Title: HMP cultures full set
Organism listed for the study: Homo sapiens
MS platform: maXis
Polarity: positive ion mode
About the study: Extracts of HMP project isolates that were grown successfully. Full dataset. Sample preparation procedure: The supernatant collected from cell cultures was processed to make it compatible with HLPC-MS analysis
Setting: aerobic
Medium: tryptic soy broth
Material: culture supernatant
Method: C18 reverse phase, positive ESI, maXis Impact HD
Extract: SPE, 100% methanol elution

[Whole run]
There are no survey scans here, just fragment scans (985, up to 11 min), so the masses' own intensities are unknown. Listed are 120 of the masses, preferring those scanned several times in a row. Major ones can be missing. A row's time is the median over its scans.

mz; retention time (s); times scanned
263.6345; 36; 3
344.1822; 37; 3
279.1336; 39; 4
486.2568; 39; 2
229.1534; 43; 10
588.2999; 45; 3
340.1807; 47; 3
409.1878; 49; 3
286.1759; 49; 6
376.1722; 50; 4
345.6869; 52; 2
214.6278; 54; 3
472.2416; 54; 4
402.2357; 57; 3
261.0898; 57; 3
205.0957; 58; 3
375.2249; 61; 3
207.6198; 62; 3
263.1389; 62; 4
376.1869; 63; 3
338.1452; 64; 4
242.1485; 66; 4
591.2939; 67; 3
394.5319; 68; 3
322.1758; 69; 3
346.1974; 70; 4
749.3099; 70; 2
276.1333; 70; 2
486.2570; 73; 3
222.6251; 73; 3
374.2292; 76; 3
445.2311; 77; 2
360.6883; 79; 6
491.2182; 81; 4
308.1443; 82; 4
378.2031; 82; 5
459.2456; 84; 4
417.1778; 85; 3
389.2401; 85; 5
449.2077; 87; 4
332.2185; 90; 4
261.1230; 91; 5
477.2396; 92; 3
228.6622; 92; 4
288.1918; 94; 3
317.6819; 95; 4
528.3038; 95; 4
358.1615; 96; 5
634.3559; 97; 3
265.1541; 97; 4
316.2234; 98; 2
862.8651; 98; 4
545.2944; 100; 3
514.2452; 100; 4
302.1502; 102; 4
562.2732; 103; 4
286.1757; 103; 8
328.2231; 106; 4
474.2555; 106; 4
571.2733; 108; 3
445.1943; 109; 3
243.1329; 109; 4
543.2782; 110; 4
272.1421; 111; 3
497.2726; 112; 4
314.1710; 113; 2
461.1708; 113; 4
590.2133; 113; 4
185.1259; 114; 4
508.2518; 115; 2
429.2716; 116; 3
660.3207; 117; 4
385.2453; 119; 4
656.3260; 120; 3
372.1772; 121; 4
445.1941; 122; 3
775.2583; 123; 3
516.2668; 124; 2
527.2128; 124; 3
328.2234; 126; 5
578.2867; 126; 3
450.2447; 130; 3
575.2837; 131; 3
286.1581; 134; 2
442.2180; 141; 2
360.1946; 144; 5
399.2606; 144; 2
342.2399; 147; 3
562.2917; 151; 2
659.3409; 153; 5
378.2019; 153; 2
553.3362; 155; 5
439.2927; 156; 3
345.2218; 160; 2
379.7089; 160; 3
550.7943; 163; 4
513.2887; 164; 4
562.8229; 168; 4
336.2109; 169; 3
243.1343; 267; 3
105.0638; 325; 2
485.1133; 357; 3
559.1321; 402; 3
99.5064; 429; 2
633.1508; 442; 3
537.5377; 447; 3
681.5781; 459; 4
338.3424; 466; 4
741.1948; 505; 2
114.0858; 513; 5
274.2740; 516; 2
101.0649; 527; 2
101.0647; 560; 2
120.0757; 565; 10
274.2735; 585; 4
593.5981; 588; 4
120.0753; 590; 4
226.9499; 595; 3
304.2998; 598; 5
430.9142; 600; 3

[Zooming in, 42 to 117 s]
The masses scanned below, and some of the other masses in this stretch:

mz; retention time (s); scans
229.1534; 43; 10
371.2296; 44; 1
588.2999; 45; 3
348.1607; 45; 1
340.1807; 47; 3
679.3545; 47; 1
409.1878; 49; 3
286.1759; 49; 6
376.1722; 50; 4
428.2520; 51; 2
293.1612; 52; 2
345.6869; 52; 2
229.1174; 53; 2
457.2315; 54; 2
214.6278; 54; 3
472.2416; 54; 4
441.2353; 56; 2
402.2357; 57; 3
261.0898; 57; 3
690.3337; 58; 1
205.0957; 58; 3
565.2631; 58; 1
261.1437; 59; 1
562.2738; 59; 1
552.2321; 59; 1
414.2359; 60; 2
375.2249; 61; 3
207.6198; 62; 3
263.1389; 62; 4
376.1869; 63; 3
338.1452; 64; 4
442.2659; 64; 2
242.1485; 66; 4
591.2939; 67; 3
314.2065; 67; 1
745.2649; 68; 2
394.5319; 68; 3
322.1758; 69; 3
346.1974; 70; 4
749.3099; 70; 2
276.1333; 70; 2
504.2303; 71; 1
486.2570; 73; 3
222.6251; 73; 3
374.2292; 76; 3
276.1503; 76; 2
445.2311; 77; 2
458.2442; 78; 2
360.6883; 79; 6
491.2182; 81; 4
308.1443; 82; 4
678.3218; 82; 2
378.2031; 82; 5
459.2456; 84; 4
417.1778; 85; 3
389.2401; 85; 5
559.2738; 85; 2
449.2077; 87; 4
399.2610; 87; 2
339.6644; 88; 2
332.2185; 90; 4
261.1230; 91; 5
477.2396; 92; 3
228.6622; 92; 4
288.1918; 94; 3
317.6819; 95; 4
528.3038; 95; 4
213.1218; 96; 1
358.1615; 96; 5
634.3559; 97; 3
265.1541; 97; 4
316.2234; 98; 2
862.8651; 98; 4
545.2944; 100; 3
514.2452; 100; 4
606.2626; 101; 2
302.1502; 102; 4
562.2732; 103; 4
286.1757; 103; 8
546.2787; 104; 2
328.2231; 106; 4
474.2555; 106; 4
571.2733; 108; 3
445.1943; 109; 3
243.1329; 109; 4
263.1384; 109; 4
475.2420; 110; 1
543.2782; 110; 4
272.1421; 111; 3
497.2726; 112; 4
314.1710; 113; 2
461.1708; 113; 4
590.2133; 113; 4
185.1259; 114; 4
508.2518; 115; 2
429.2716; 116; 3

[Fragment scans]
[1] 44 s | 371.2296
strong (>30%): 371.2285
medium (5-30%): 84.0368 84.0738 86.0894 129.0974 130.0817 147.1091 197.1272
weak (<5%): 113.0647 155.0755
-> Ion formula C17H31N4O5+; adduct and structure open. This scan alone may not settle the call.

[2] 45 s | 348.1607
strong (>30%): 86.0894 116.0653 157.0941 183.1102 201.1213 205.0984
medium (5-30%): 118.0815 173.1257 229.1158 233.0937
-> Ion formula probably C14H26N3O5S+. This scan alone may not settle the call. Much of the strong signal is not assigned to this ion.

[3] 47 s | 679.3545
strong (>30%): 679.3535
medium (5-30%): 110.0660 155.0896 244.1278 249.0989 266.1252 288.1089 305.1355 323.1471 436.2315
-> Ion C29H47N10O9+, likely [M+H]+ of C29H46N10O9; structure open.
Assigned peaks: 244.1278 C10H18N3O4+ | 679.3535 precursor
Chance of each structure for C29H46N10O9 [M+H]+: CC(C)CC(NC(=O)CNC(=O)C(CCC(N)=O)NC(=O)C(N)Cc1cnc[nH]1)C(=O)N1CCCC1C(=O)NC(CCC(N)=O)C(=O)O (19%) | CCC(C)C(NC(=O)CNC(=O)C(CCC(N)=O)NC(=O)C(N)Cc1cnc[nH]1)C(=O)N1CCCC1C(=O)NC(CCC(N)=O)C(=O)O (in silico) (5%) | other (76%)

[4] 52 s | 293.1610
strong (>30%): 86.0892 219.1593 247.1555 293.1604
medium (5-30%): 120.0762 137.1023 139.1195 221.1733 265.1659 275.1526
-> Ion C14H21N4O3+, likely [M+H]+ of C14H20N4O3; structure open. This scan alone may not settle the call.
Assigned peaks: 120.0762 C3H10N3O2+ | 219.1593 C12H19N4+ (loss of C2H2O3) | 247.1555 C13H19N4O+ (loss of CH2O2) | 265.1659 C13H21N4O2+ (loss of CO) | 293.1604 precursor

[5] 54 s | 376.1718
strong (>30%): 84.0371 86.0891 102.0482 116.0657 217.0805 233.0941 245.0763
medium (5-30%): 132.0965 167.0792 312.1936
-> Ion formula probably C15H26N3O8+. This scan alone may not settle the call.

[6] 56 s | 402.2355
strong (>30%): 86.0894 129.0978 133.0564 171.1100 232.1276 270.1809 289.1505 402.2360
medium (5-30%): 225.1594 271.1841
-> Ion C17H32N5O6+, likely [M+H]+ of C17H31N5O6; structure open.
Assigned peaks: 225.1594 C12H21N2O2+ | 232.1276 C9H18N3O4+ | 270.1809 C13H24N3O3+ | 289.1505 C11H21N4O5+ | 402.2360 precursor

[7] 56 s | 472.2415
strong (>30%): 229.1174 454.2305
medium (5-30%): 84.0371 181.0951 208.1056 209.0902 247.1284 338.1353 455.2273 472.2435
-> Ion formula probably C20H34N5O8+. This scan alone may not settle the call.
Assigned peaks: 229.1174 C10H17N2O4+ | 247.1284 C10H19N2O5+ | 454.2305 C20H32N5O7+ (loss of H2O) | 472.2435 precursor

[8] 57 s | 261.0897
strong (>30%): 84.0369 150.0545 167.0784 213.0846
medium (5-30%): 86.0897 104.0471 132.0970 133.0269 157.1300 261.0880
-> [M+H]+ of C10H16N2O4S; a weak lead is PyroGlu-Met, CSCCC(NC(=O)C1CCC(=O)N1)C(=O)O or something close to it. Much of the strong signal is not assigned to this ion.

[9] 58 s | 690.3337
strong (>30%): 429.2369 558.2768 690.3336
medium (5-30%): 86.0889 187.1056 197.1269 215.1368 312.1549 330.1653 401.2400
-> Ion C28H48N7O13+, likely [M+H]+ of C28H47N7O13; structure open. This scan alone may not settle the call.
Assigned peaks: 197.1269 C10H17N2O2+ | 429.2369 C24H33N2O5+ | 558.2768 C24H40N5O10+ | 690.3336 precursor

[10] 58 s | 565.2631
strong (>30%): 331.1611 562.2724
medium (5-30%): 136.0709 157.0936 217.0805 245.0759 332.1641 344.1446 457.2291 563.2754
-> Ion C25H37N6O9+, likely [M+H]+ of C25H36N6O9; structure open.
Assigned peaks: 136.0709 C3H10N3O3+ | 217.0805 C8H13N2O5+ | 331.1611 C13H23N4O6+ | 344.1446 C14H22N3O7+ | 457.2291 C20H33N4O8+

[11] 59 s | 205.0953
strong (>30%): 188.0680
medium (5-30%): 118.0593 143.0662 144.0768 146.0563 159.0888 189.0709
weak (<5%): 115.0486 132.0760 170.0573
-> Ion formula probably C11H13N2O2+. This scan alone may not settle the call.

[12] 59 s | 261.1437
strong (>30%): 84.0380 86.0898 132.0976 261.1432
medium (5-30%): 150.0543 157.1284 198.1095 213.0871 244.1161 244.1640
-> Ion formula probably C11H21N2O5+. Much of the strong signal is not assigned to this ion.

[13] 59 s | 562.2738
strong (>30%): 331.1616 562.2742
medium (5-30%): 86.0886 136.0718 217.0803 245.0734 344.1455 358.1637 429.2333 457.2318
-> Ion formula probably C23H40N5O11+. This spectrum alone may not be enough to confirm it.
Assigned peaks: 136.0718 C3H10N3O3+ | 217.0803 C8H13N2O5+ | 344.1455 C14H22N3O7+ | 358.1637 C20H24NO5+ | 562.2742 precursor

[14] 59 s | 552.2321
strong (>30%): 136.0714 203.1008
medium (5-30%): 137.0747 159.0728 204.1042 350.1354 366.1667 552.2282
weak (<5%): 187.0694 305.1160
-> [M+H]+ of C24H33N5O10; a weak lead is CC(NC(=O)C(N)CC(=O)O)C(=O)NC(Cc1ccc(O)cc1)C(=O)N1CCCC1C(=O)NC(CO)C(=O)O or something close to it. Class: Polypeptides.
Assigned peaks: 136.0714 C3H10N3O3+ | 552.2282 precursor

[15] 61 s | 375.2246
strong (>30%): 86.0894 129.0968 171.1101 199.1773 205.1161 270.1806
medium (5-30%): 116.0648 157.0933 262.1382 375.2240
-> Ion formula probably C16H31N4O6+. This scan alone may not settle the call.

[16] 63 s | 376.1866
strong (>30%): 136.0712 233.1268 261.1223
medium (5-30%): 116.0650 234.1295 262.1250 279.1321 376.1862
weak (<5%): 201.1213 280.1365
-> [M+H]+ of C19H25N3O5; probably Pro-Tyr-Pro, O=C(NC(Cc1ccc(O)cc1)C(=O)N1CCCC1C(=O)O)C1CCCN1 or a near isomer.
Assigned peaks: 136.0712 C3H10N3O3+ | 233.1268 C13H17N2O2+ | 261.1223 C14H17N2O3+ | 279.1321 C14H19N2O4+ (loss of C5H7NO) | 376.1862 precursor

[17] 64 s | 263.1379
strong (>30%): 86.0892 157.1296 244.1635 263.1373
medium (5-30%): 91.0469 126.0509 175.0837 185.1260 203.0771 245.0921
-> Ion formula probably C14H19N2O3+. This scan alone may not settle the call. Much of the strong signal is not assigned to this ion.

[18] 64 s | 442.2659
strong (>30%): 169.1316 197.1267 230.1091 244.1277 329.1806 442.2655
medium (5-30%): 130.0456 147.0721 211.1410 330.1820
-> Ion C20H36N5O6+, likely [M+H]+ of C20H35N5O6; structure open.
Assigned peaks: 211.1410 C6H19N4O4+ | 244.1277 C10H18N3O4+ | 329.1806 C14H25N4O5+ | 442.2655 precursor

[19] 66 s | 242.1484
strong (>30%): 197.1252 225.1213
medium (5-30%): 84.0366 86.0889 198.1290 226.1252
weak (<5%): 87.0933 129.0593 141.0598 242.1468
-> Ion C11H20N3O3+, likely [M+H]+ of C11H19N3O3; structure open.
Assigned peaks: 225.1213 C11H17N2O3+ (loss of NH3) | 242.1468 precursor

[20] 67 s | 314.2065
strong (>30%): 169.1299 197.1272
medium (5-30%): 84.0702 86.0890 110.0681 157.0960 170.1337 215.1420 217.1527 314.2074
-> Ion formula C15H28N3O4+; adduct and structure open. This scan alone may not settle the call.

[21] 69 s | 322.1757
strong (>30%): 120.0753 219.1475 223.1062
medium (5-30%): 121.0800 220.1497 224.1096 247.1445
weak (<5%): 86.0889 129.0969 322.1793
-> [M+H]+ of C16H23N3O4; a weak lead is Val-Phe-Gly, CC(C)C(N)C(=O)NC(Cc1ccccc1)C(=O)NCC(=O)O or something close to it. This scan alone may not settle the call.
Assigned peaks: 120.0753 C3H10N3O2+ | 219.1475 C13H19N2O+ | 223.1062 C11H15N2O3+ (loss of C5H9NO) | 247.1445 C14H19N2O2+ (loss of C2H5NO2)

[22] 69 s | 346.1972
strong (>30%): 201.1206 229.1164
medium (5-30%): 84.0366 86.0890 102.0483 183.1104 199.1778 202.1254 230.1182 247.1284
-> Ion C15H28N3O6+, likely [M+H]+ of C15H27N3O6; structure open.

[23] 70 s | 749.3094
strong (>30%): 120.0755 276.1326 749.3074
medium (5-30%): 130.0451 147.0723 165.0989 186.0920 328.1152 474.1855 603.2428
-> Ion C32H45N8O13+, likely [M+H]+ of C32H44N8O13; structure open.
Assigned peaks: 120.0755 C3H10N3O2+ | 186.0920 C12H12NO+ | 276.1326 C14H18N3O3+ | 474.1855 C23H28N3O8+ | 749.3074 precursor
Chance of each structure: C=C(NC(=O)C(CCC(N)=O)NC(=O)C(N)Cc1ccccc1)C(=O)NC(CCC(=O)O)C(=O)NC(CCC(=O)O)C(=O)NC(CCC(N)=O)C(=O)O as [M+H]+ (in silico) (17%) | NC(=O)CCC(NC(=O)C(CCC(=O)O)NC(=O)C(CCC(=O)O)NC(=O)C(CO)NC(=O)C(CCC(N)=O)NC(=O)C(N)Cc1ccccc1)C(=O)O as [M+H-H2O]+ (7%) | other (76%)

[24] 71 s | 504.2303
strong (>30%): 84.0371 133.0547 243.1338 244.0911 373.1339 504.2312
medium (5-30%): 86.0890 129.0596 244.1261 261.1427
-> Ion formula probably C20H34N5O10+.
Assigned peaks: 243.1338 C11H19N2O4+ | 244.0911 C9H14N3O5+ | 244.1261 C5H18N5O6+ | 261.1427 C11H21N2O5+ | 373.1339 C14H21N4O8+ | 504.2312 precursor

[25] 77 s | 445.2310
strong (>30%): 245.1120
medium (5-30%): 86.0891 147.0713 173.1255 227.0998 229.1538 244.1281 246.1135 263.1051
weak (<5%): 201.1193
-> Ion formula probably C19H33N4O8+. This scan alone may not settle the call.
Assigned peaks: 229.1538 C11H21N2O3+ | 244.1281 C10H18N3O4+ | 245.1120 C10H17N2O5+

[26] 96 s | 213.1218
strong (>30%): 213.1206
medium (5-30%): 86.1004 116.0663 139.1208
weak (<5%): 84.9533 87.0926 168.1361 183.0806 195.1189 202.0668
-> Neutral losses: C2H2O3 to 139.1208. Low-mass fragments fit 87.0926 C4H11N2+.

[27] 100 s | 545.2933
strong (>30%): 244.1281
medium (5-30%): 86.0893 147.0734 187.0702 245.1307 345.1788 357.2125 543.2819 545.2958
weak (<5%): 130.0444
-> Ion C23H41N6O9+, likely [M+H]+ of C23H40N6O9; structure open. This scan alone may not settle the call.
Assigned peaks: 187.0702 C7H11N2O4+ | 244.1281 C10H18N3O4+ | 345.1788 C16H27NO7+• | 545.2958 precursor

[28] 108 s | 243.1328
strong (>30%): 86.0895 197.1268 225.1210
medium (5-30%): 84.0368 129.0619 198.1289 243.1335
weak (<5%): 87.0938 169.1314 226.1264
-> Ion C11H19N2O4+, likely [M+H]+ of C11H18N2O4; structure open. This scan alone may not settle the call.
Assigned peaks: 197.1268 C10H17N2O2+ (loss of CH2O2) | 225.1210 C11H17N2O3+ (loss of H2O) | 243.1335 precursor
Chance of each structure for C11H18N2O4 [M+H]+: PyroglutamylIsoleucine, CCC(C)C(NC(=O)C1CCC(=O)N1)C(=O)O (11%) | Pyroglutamylleucine, CC(C)CC(NC(=O)C1CCC(=O)N1)C(=O)O (5%) | other (84%)

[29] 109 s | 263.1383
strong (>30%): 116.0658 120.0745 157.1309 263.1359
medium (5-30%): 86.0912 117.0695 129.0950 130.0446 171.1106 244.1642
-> Ion formula probably C14H19N2O3+. Much of the strong signal is not assigned to this ion.

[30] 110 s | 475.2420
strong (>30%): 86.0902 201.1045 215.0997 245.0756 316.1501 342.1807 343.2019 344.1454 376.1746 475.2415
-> Unassigned.

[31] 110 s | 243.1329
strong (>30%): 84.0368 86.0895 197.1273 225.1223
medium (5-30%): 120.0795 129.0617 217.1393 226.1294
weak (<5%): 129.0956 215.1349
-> Ion C11H19N2O4+, likely [M+H]+ of C11H18N2O4; structure open. This scan alone may not settle the call.
Assigned peaks: 120.0795 C8H10N+ | 197.1273 C10H17N2O2+ (loss of CH2O2) | 225.1223 C11H17N2O3+ (loss of H2O)
Chance of each structure for C11H18N2O4 [M+H]+: PyroglutamylIsoleucine, CCC(C)C(NC(=O)C1CCC(=O)N1)C(=O)O (12%) | Pyroglutamylleucine, CC(C)CC(NC(=O)C1CCC(=O)N1)C(=O)O (6%) | other (82%)

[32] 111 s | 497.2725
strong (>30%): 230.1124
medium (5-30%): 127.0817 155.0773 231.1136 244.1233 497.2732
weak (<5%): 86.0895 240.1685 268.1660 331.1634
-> [M+H]+ of C22H36N6O7; a weak lead is CCC(C)C(NC(=O)C1CCCN1C(=O)CN)C(=O)N1CCCC1C(=O)NC(CC(N)=O)C(=O)O or something close to it. Class: Polypeptides.
Assigned peaks: 230.1124 C9H16N3O4+ | 244.1233 C5H18N5O6+

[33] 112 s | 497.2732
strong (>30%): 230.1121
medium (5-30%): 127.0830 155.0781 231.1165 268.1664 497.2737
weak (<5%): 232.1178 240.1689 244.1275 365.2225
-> [M+H]+ of C22H36N6O7; a weak lead is CCC(C)C(NC(=O)C1CCCN1C(=O)CN)C(=O)N1CCCC1C(=O)NC(CC(N)=O)C(=O)O or something close to it. Class: Polypeptides.
Assigned peaks: 230.1121 C9H16N3O4+ | 244.1275 C10H18N3O4+ | 497.2737 precursor

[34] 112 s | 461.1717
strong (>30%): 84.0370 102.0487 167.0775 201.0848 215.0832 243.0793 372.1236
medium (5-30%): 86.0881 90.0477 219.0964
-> Ion C18H29N4O8S+, likely [M+H]+ of C18H28N4O8S; structure open.
Assigned peaks: 201.0848 C8H13N2O4+ | 219.0964 C8H15N2O5+
Chance of each structure for C18H28N4O8S [M+H]+: CSCCC(NC(=O)C1CCC(=O)N1)C(=O)NC(CCC(=O)O)C(=O)NC(C)C(=O)O (in silico) (21%) | other (79%)

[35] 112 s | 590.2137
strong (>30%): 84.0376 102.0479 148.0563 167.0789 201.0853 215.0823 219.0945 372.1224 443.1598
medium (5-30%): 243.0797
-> Ion C23H36N5O11S+, likely [M+H]+ of C23H35N5O11S; structure open.
Assigned peaks: 215.0823 C12H11N2O2+ | 219.0945 C12H15N2S+
Chance of each structure for C23H35N5O11S [M+H]+: CSCCC(NC(=O)C1CCC(=O)N1)C(=O)NC(CCC(=O)O)C(=O)NC(C)C(=O)NC(CCC(=O)O)C(=O)O (in silico) (21%) | other (79%)

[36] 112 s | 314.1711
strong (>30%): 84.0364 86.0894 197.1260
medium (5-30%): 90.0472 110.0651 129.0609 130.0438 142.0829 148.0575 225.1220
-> Ion C14H24N3O5+, likely [M+H]+ of C14H23N3O5; structure open.

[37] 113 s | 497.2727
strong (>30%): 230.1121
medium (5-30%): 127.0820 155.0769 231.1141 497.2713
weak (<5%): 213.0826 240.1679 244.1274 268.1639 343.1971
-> [M+H]+ of C22H36N6O7; a weak lead is CCC(C)C(NC(=O)C1CCCN1C(=O)CN)C(=O)N1CCCC1C(=O)NC(CC(N)=O)C(=O)O or something close to it. Class: Polypeptides.
Assigned peaks: 230.1121 C9H16N3O4+ | 268.1639 C13H22N3O3+ | 497.2713 precursor

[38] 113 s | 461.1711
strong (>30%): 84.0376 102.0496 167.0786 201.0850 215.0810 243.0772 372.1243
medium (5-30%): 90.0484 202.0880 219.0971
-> Ion C18H29N4O8S+, likely [M+H]+ of C18H28N4O8S; structure open.
Assigned peaks: 201.0850 C8H13N2O4+ | 219.0971 C8H15N2O5+
Chance of each structure for C18H28N4O8S [M+H]+: CSCCC(NC(=O)C1CCC(=O)N1)C(=O)NC(CCC(=O)O)C(=O)NC(C)C(=O)O (in silico) (21%) | other (79%)

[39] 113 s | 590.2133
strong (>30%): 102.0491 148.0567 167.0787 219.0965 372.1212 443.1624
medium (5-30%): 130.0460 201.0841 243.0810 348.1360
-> Ion C23H36N5O11S+, likely [M+H]+ of C23H35N5O11S; structure open.
Assigned peaks: 201.0841 C6H11N5O3+• | 219.0965 C8H15N2O5+ | 443.1624 C19H27N2O10+
Chance of each structure for C23H35N5O11S [M+H]+: CSCCC(NC(=O)C1CCC(=O)N1)C(=O)NC(CCC(=O)O)C(=O)NC(C)C(=O)NC(CCC(=O)O)C(=O)O (in silico) (21%) | other (79%)

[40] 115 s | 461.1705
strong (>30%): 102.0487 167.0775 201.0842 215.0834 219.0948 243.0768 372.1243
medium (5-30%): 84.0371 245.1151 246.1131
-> Ion C18H29N4O8S+, likely [M+H]+ of C18H28N4O8S; structure open.
Assigned peaks: 219.0948 C12H15N2S+ | 246.1131 C14H16NO3+
Chance of each structure for C18H28N4O8S [M+H]+: CSCCC(NC(=O)C1CCC(=O)N1)C(=O)NC(CCC(=O)O)C(=O)NC(C)C(=O)O (in silico) (21%) | other (79%)

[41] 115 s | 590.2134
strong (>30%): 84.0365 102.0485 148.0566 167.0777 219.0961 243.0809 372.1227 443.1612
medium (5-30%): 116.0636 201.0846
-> Ion C23H36N5O11S+, likely [M+H]+ of C23H35N5O11S; structure open.
Assigned peaks: 201.0846 C6H11N5O3+• | 219.0961 C8H15N2O5+
Chance of each structure for C23H35N5O11S [M+H]+: CSCCC(NC(=O)C1CCC(=O)N1)C(=O)NC(CCC(=O)O)C(=O)NC(C)C(=O)NC(CCC(=O)O)C(=O)O (in silico) (21%) | other (79%)

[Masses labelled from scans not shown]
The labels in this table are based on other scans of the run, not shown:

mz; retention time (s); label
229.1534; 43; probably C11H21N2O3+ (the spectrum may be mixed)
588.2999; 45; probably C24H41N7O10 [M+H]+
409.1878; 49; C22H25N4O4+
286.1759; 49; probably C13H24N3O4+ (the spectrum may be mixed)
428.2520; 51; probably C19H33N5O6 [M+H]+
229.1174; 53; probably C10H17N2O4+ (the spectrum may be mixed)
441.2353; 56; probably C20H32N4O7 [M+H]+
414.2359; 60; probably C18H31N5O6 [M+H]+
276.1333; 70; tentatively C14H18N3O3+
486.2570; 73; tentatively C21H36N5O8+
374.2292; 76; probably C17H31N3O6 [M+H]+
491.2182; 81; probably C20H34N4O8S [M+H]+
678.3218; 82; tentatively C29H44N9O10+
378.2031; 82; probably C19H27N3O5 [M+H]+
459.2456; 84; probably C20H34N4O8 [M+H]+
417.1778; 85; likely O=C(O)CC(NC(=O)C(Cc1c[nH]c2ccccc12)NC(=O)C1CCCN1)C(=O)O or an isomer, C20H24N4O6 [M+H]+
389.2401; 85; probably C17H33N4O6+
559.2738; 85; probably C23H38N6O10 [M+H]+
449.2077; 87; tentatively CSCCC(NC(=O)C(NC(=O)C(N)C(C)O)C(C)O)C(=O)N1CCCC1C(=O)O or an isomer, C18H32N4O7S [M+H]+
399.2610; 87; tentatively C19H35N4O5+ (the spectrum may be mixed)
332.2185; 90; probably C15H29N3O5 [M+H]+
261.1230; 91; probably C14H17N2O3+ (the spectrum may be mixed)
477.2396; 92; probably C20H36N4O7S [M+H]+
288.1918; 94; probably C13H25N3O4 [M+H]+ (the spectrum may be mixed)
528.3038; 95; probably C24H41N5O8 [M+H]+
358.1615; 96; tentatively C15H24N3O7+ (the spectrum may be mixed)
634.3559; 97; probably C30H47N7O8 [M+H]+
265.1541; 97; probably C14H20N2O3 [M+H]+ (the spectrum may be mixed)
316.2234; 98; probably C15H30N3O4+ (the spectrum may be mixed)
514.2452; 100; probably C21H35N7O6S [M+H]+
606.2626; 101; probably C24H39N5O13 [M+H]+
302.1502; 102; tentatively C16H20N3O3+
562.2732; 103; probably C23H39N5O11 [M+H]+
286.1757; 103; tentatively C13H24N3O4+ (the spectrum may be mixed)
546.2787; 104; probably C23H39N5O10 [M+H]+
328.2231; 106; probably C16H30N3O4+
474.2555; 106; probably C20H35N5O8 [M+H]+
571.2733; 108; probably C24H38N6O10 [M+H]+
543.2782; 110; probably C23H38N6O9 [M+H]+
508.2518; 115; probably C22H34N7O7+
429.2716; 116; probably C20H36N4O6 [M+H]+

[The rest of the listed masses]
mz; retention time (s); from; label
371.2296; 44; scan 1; probably C17H31N4O5+
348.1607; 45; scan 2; tentatively C14H26N3O5S+ (the spectrum may be mixed)
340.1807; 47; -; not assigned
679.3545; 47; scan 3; probably C29H46N10O9 [M+H]+
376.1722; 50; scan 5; tentatively C15H26N3O8+
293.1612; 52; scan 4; probably C14H20N4O3 [M+H]+
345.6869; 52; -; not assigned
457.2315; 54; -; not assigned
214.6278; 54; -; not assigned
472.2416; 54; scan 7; tentatively C20H34N5O8+
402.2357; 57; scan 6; probably C17H31N5O6 [M+H]+
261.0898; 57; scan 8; tentatively PyroGlu-Met or an isomer, C10H16N2O4S [M+H]+ (the spectrum may be mixed)
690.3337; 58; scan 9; probably C28H47N7O13 [M+H]+
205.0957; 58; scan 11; tentatively C11H13N2O2+
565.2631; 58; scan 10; probably C25H36N6O9 [M+H]+
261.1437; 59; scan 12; tentatively C11H21N2O5+ (the spectrum may be mixed)
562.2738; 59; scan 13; tentatively C23H40N5O11+
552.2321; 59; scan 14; tentatively CC(NC(=O)C(N)CC(=O)O)C(=O)NC(Cc1ccc(O)cc1)C(=O)N1CCCC1C(=O)NC(CO)C(=O)O or an isomer, C24H33N5O10 [M+H]+
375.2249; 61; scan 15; tentatively C16H31N4O6+
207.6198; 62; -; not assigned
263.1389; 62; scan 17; tentatively C14H19N2O3+ (the spectrum may be mixed)
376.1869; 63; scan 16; likely Pro-Tyr-Pro or an isomer, C19H25N3O5 [M+H]+
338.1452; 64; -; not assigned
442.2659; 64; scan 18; probably C20H35N5O6 [M+H]+
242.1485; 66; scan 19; probably C11H19N3O3 [M+H]+
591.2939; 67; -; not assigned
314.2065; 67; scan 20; probably C15H28N3O4+
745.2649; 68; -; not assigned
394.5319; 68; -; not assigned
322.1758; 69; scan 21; tentatively Val-Phe-Gly or an isomer, C16H23N3O4 [M+H]+
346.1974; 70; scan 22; probably C15H27N3O6 [M+H]+
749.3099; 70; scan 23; probably C32H44N8O13 [M+H]+
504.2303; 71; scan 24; tentatively C20H34N5O10+
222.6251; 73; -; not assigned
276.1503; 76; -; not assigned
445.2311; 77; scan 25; tentatively C19H33N4O8+
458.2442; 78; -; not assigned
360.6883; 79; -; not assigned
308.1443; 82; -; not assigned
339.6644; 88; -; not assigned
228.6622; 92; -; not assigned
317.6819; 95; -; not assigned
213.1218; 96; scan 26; not assigned
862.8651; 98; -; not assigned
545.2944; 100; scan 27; probably C23H40N6O9 [M+H]+
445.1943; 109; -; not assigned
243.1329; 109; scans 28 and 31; probably C11H18N2O4 [M+H]+
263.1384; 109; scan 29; tentatively C14H19N2O3+ (the spectrum may be mixed)
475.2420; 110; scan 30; not assigned
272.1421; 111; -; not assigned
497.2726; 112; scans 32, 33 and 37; tentatively CCC(C)C(NC(=O)C1CCCN1C(=O)CN)C(=O)N1CCCC1C(=O)NC(CC(N)=O)C(=O)O or an isomer, C22H36N6O7 [M+H]+
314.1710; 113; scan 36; probably C14H23N3O5 [M+H]+
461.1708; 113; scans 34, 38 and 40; probably C18H28N4O8S [M+H]+
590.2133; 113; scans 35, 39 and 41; probably C23H35N5O11S [M+H]+
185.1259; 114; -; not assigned